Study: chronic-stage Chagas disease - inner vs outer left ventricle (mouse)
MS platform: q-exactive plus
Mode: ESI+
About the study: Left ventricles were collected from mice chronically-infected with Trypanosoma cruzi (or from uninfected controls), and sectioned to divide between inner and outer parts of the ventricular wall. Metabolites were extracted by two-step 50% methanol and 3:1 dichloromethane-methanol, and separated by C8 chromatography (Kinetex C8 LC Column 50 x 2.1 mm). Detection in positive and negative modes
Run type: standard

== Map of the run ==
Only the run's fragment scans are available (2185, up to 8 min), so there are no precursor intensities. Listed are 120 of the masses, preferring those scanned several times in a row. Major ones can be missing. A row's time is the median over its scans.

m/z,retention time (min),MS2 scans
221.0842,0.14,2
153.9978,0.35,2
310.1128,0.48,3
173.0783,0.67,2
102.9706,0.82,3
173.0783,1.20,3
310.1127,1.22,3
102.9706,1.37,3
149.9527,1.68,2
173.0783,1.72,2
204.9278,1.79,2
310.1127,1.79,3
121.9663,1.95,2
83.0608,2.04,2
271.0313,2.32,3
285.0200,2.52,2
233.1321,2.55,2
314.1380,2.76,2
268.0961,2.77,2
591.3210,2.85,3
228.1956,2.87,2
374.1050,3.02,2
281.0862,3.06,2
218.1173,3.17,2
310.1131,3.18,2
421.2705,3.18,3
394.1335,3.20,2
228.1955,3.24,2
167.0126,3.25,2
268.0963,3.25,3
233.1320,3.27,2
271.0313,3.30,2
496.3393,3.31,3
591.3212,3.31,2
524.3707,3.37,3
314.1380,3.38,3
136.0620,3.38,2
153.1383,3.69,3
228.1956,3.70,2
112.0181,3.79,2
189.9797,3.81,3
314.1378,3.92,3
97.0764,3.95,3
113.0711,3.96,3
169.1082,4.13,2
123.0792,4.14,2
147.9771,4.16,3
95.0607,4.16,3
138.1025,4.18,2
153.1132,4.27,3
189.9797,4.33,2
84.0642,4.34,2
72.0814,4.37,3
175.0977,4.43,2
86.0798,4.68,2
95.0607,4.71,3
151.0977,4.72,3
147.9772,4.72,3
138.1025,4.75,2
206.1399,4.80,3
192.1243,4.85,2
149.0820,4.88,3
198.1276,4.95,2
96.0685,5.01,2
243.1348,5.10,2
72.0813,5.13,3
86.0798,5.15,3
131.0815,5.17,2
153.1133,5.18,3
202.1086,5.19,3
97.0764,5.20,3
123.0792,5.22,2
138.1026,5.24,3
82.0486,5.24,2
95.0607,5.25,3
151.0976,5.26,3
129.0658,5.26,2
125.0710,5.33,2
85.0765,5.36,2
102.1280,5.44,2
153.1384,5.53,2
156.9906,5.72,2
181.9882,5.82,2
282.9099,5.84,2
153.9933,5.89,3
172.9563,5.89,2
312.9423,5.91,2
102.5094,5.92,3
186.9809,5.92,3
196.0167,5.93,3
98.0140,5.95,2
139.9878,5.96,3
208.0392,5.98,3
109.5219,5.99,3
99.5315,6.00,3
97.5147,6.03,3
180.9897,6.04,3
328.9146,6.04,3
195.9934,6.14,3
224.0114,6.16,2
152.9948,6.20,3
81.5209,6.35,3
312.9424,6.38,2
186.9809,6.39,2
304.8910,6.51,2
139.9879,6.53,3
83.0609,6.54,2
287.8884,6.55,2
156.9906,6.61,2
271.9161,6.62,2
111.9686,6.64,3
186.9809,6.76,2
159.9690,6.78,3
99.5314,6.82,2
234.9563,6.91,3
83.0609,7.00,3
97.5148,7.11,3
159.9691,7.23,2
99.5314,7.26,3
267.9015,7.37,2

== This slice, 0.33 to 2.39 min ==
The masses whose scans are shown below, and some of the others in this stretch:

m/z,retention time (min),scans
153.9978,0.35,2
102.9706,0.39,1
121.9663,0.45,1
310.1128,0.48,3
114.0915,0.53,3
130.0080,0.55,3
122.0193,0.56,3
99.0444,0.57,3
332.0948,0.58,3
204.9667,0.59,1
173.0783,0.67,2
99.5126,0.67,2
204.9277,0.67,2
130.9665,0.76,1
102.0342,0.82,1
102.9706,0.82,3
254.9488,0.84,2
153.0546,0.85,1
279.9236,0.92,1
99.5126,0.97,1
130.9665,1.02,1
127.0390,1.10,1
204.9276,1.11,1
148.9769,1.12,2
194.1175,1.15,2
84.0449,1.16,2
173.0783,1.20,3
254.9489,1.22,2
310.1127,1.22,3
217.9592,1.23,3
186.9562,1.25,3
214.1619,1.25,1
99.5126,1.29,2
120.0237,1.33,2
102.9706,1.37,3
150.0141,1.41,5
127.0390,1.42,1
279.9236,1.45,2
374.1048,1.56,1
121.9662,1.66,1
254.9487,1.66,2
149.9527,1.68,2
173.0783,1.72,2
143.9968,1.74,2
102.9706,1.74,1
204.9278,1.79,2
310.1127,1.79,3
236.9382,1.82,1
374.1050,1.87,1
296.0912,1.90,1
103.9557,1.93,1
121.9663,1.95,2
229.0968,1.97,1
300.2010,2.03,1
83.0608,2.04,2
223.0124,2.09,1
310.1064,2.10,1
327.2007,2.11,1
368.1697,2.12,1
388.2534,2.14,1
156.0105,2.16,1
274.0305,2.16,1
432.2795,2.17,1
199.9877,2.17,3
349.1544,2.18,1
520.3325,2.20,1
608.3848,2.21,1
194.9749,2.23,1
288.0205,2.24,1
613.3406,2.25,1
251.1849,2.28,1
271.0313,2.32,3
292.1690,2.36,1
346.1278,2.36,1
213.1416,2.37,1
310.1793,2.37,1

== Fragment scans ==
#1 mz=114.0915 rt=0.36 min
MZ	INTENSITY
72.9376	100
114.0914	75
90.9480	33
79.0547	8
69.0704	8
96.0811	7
Ion formula probably C6H12NO+. Much of the strong signal is not assigned to this ion.

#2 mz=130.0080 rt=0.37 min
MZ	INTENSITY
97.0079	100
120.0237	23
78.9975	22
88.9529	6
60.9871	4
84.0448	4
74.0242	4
Likely aluminium adduct ion: AlC3H5NO3+.

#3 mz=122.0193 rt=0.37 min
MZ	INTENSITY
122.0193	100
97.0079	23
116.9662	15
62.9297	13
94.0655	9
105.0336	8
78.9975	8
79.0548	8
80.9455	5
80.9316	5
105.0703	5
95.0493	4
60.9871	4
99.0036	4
Unassigned.

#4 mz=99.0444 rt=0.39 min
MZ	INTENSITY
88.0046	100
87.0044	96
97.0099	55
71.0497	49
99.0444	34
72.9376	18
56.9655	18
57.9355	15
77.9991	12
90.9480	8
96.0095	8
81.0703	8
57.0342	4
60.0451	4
Ion formula probably C5H7O2+.

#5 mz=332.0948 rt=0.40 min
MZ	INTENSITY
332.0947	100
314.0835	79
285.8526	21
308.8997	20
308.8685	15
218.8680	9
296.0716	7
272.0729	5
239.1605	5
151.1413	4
Ion formula C11H19NNaO9+; adduct and structure open. This scan alone may not settle the call.

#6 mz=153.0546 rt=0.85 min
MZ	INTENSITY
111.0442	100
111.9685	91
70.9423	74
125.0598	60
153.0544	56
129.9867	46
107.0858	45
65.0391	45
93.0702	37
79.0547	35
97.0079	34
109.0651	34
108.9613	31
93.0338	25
Ion formula C8H9O3+; adduct and structure open.

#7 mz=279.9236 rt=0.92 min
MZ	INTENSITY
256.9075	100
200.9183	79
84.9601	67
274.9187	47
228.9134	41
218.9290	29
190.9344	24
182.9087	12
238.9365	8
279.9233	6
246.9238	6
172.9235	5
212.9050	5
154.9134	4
Likely inorganic or metal-containing ion.

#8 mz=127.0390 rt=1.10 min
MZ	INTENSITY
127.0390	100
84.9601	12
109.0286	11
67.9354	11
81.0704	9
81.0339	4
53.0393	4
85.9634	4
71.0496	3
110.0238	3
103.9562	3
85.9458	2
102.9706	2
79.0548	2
Ion formula C6H7O3+; adduct and structure open.

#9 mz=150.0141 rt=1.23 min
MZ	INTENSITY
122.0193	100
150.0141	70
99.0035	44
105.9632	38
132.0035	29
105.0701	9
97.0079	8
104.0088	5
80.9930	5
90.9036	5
Neutral losses: H2O to 132.0035, CO to 122.0193.

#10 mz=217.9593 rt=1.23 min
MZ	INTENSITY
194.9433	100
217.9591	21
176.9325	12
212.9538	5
Likely inorganic or metal-containing ion.

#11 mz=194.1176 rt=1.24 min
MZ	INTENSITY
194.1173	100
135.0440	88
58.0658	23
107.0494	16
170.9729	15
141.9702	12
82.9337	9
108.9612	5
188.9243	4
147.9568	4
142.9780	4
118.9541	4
Ion formula probably C11H16NO2+. The call may need more than this one scan.
Peaks: 194.1173 = precursor | 135.0440 = C8H7O2+ | 107.0494 = C7H7O+ | 58.0658 = C3H8N+

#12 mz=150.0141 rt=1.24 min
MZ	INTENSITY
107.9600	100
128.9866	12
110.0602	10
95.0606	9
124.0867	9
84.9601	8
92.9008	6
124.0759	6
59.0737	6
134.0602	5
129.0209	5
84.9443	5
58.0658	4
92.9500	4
No confident match or formula.

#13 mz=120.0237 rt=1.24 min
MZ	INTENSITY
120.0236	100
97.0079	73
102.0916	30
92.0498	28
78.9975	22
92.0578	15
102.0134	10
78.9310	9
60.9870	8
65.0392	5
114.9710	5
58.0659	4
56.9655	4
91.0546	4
Neutral losses: H2O to 102.0134.

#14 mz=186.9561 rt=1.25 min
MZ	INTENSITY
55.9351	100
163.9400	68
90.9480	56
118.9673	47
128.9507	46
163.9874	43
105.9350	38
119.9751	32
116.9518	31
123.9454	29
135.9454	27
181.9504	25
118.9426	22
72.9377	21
Likely inorganic or metal-containing ion.

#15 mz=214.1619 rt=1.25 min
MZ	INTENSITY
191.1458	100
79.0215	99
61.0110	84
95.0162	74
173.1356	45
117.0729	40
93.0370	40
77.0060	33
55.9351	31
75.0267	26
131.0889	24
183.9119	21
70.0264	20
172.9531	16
No confident match or formula.

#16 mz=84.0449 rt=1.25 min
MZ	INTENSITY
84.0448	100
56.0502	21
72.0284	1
Ion C4H6NO+, likely [M+H]+ of C4H5NO; structure open.
Peaks: 84.0448 = precursor | 56.0502 = C3H6N+

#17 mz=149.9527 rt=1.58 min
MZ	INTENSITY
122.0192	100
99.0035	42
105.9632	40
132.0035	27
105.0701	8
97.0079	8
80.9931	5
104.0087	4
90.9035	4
Likely inorganic or metal-containing ion. This scan alone may not settle the call.

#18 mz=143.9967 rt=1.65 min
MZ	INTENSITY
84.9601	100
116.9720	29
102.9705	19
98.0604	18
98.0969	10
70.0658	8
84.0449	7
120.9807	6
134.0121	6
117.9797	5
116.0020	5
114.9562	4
Likely inorganic or metal-containing ion. This scan alone may not settle the call.

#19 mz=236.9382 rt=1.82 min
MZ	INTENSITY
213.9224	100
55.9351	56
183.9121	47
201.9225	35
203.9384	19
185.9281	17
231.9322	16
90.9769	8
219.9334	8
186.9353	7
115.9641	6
Likely inorganic or metal-containing ion.

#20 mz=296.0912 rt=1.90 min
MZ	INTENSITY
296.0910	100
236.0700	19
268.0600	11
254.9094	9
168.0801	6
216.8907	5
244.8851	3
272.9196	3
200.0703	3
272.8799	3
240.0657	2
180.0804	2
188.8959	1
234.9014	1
Neutral losses: C2H4 to 268.0600, C2H4O2 to 236.0700.

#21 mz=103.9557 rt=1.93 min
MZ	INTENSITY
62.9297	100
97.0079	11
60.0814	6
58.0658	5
Unknown.

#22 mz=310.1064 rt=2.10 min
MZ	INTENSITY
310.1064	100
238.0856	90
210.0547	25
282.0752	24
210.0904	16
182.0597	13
Ion formula probably C18H16NO4+.
Peaks: 310.1064 = precursor | 282.0752 = C16H12NO4+ | 238.0856 = C15H12NO2+ | 210.0547 = C13H8NO2+ | 182.0597 = C12H8NO+

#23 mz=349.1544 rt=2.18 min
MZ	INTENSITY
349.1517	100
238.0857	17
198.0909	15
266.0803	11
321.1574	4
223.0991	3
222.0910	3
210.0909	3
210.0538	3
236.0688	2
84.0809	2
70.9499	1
Candidate ion formulas, none certain: C21H21N2O3+ 0.89. Top candidate: [M+H]+ of C21H20N2O3. If C21H21N2O3+: fragment formulas: 266.0803 C16H12NO3+, 238.0857 C15H12NO2+, 222.0910 C15H12NO+, 210.0909 C14H12NO+, 198.0909 C13H12NO+, 84.0809 C5H10N+.

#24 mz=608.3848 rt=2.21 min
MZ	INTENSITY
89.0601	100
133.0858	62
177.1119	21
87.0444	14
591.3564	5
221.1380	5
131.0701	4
[M+NH4]+ of C26H54O14. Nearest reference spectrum HO-PEG13-OH, OCCOCCOCCOCCOCCOCCOCCOCCOCCOCCOCCOCCOCCO; the fit is partial, so an isomer is as likely.
Peaks: 221.1380 = C10H21O5+ | 177.1119 = C8H17O4+ | 133.0858 = C6H13O3+ | 89.0601 = C4H9O2+ | 87.0444 = C4H7O2+

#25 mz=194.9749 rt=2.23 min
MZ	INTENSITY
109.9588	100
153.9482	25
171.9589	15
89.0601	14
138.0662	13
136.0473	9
Not annotated.

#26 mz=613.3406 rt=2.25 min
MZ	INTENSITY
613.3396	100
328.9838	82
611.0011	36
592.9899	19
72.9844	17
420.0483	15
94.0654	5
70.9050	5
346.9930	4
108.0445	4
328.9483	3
Appears at about the same time as scan 24, and together they fit one molecule, C26H54O14, as [M+NH4]+ there and [M+Na]+ here. The ion is then C26H54NaO14+.

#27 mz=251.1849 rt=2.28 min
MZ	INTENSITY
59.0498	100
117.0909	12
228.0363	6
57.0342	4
Tentatively Tetrapropylene glycol, CC(O)COC(C)COC(C)COC(C)CO (C12H26O5, [M+H]+).
Structure candidates for C12H26O5 [M+H]+, most likely first: Tetrapropylene glycol, CC(O)COC(C)COC(C)COC(C)CO 0.52 | CC(O)COCC(C)OC(C)COCC(C)O 0.07 | 1-[2-[2-(2-hydroxypropoxy)propoxy]propoxy]propan-2-ol, CC(O)COCC(C)OCC(C)OCC(C)O 0.06 | 3-[3-[3-(3-hydroxypropoxy)propoxy]propoxy]propan-1-ol, OCCCOCCCOCCCOCCCO 0.04 | none of these 0.31
Peaks: 117.0909 = C6H13O2+ | 59.0498 = C3H7O+ | 57.0342 = C3H5O+

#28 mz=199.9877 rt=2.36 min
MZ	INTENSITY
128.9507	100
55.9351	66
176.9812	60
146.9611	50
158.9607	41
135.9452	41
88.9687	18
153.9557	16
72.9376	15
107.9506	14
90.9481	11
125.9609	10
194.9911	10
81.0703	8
Likely inorganic or metal-containing ion.

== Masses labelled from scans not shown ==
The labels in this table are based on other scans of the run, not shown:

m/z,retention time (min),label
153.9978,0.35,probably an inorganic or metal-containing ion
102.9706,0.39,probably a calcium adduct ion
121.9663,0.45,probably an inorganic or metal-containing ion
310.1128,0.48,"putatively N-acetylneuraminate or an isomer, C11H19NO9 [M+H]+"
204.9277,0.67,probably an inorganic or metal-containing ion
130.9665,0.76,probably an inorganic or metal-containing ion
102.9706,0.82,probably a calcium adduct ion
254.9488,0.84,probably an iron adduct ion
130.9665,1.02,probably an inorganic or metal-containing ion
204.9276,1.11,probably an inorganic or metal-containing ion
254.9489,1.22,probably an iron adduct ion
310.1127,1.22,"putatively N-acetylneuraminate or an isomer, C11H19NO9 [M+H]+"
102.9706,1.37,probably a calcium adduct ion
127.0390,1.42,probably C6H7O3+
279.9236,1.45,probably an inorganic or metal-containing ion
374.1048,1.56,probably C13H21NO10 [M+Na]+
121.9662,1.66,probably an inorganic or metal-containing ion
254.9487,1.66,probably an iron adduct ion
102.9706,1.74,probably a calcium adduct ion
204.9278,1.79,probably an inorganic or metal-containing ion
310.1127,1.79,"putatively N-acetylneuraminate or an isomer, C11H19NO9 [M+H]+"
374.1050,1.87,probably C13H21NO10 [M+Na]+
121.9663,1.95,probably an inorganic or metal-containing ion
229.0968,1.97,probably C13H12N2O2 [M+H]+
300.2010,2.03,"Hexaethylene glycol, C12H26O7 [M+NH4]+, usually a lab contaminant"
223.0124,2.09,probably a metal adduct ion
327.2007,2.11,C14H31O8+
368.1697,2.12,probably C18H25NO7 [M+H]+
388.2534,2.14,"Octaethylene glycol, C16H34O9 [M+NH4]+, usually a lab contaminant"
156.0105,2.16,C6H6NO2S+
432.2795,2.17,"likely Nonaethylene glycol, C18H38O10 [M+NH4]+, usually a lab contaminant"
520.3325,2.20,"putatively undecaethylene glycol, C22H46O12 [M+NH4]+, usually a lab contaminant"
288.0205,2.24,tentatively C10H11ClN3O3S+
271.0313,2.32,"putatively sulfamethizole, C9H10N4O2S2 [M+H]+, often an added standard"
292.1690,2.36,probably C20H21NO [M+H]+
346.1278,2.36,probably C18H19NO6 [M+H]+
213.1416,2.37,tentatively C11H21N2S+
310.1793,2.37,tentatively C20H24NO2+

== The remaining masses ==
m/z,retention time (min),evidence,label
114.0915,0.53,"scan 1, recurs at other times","tentatively C6H12NO+ (the spectrum may be mixed) (perhaps background, or a peak's tail)"
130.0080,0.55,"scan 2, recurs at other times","probably an aluminium adduct ion (perhaps background, or a peak's tail)"
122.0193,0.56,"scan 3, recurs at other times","not assigned (perhaps background, or a peak's tail)"
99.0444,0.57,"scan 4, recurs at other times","tentatively C5H7O2+ (perhaps background, or a peak's tail)"
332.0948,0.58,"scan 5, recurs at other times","probably C11H19NNaO9+ (perhaps background, or a peak's tail)"
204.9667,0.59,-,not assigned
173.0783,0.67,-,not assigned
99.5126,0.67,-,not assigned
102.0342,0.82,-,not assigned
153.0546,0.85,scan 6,probably C8H9O3+
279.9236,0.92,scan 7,probably an inorganic or metal-containing ion
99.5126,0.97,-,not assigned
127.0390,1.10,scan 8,probably C6H7O3+
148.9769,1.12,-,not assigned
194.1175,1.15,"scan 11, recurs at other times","tentatively C11H16NO2+ (perhaps background, or a peak's tail)"
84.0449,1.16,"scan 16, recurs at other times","probably C4H5NO [M+H]+ (perhaps background, or a peak's tail)"
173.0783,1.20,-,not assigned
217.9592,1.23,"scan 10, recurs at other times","probably an inorganic or metal-containing ion (perhaps background, or a peak's tail)"
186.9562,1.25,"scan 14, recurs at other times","probably an inorganic or metal-containing ion (perhaps background, or a peak's tail)"
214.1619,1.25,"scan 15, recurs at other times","not assigned (perhaps background, or a peak's tail)"
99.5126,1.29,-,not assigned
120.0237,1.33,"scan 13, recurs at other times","not assigned (perhaps background, or a peak's tail)"
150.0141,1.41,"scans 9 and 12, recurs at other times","not assigned (perhaps background, or a peak's tail)"
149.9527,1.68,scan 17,probably an inorganic or metal-containing ion
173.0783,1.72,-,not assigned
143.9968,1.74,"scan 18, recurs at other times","probably an inorganic or metal-containing ion (perhaps background, or a peak's tail)"
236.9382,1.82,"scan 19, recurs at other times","probably an inorganic or metal-containing ion (perhaps background, or a peak's tail)"
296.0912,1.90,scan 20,not assigned
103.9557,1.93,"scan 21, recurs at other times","not assigned (perhaps background, or a peak's tail)"
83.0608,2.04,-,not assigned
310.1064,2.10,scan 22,tentatively C18H16NO4+
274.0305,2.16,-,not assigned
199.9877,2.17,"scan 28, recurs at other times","probably an inorganic or metal-containing ion (perhaps background, or a peak's tail)"
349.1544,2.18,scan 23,not assigned
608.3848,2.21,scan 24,"tentatively HO-PEG13-OH or an isomer, C26H54O14 [M+NH4]+, usually a lab contaminant"
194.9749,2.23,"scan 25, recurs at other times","not assigned (perhaps background, or a peak's tail)"
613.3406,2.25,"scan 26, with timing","probably [M+Na]+ of the molecule that gives 608.3848 (tentatively HO-PEG13-OH or an isomer), usually a lab contaminant"
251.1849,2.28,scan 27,"tentatively Tetrapropylene glycol, C12H26O5 [M+H]+, usually a lab contaminant"

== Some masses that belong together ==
- At 2.21 min, 2 masses probably come from one molecule, tentatively HO-PEG13-OH or an isomer (C26H54O14), usually a lab contaminant: 608.3848 [M+NH4]+ and 613.3406 [M+Na]+.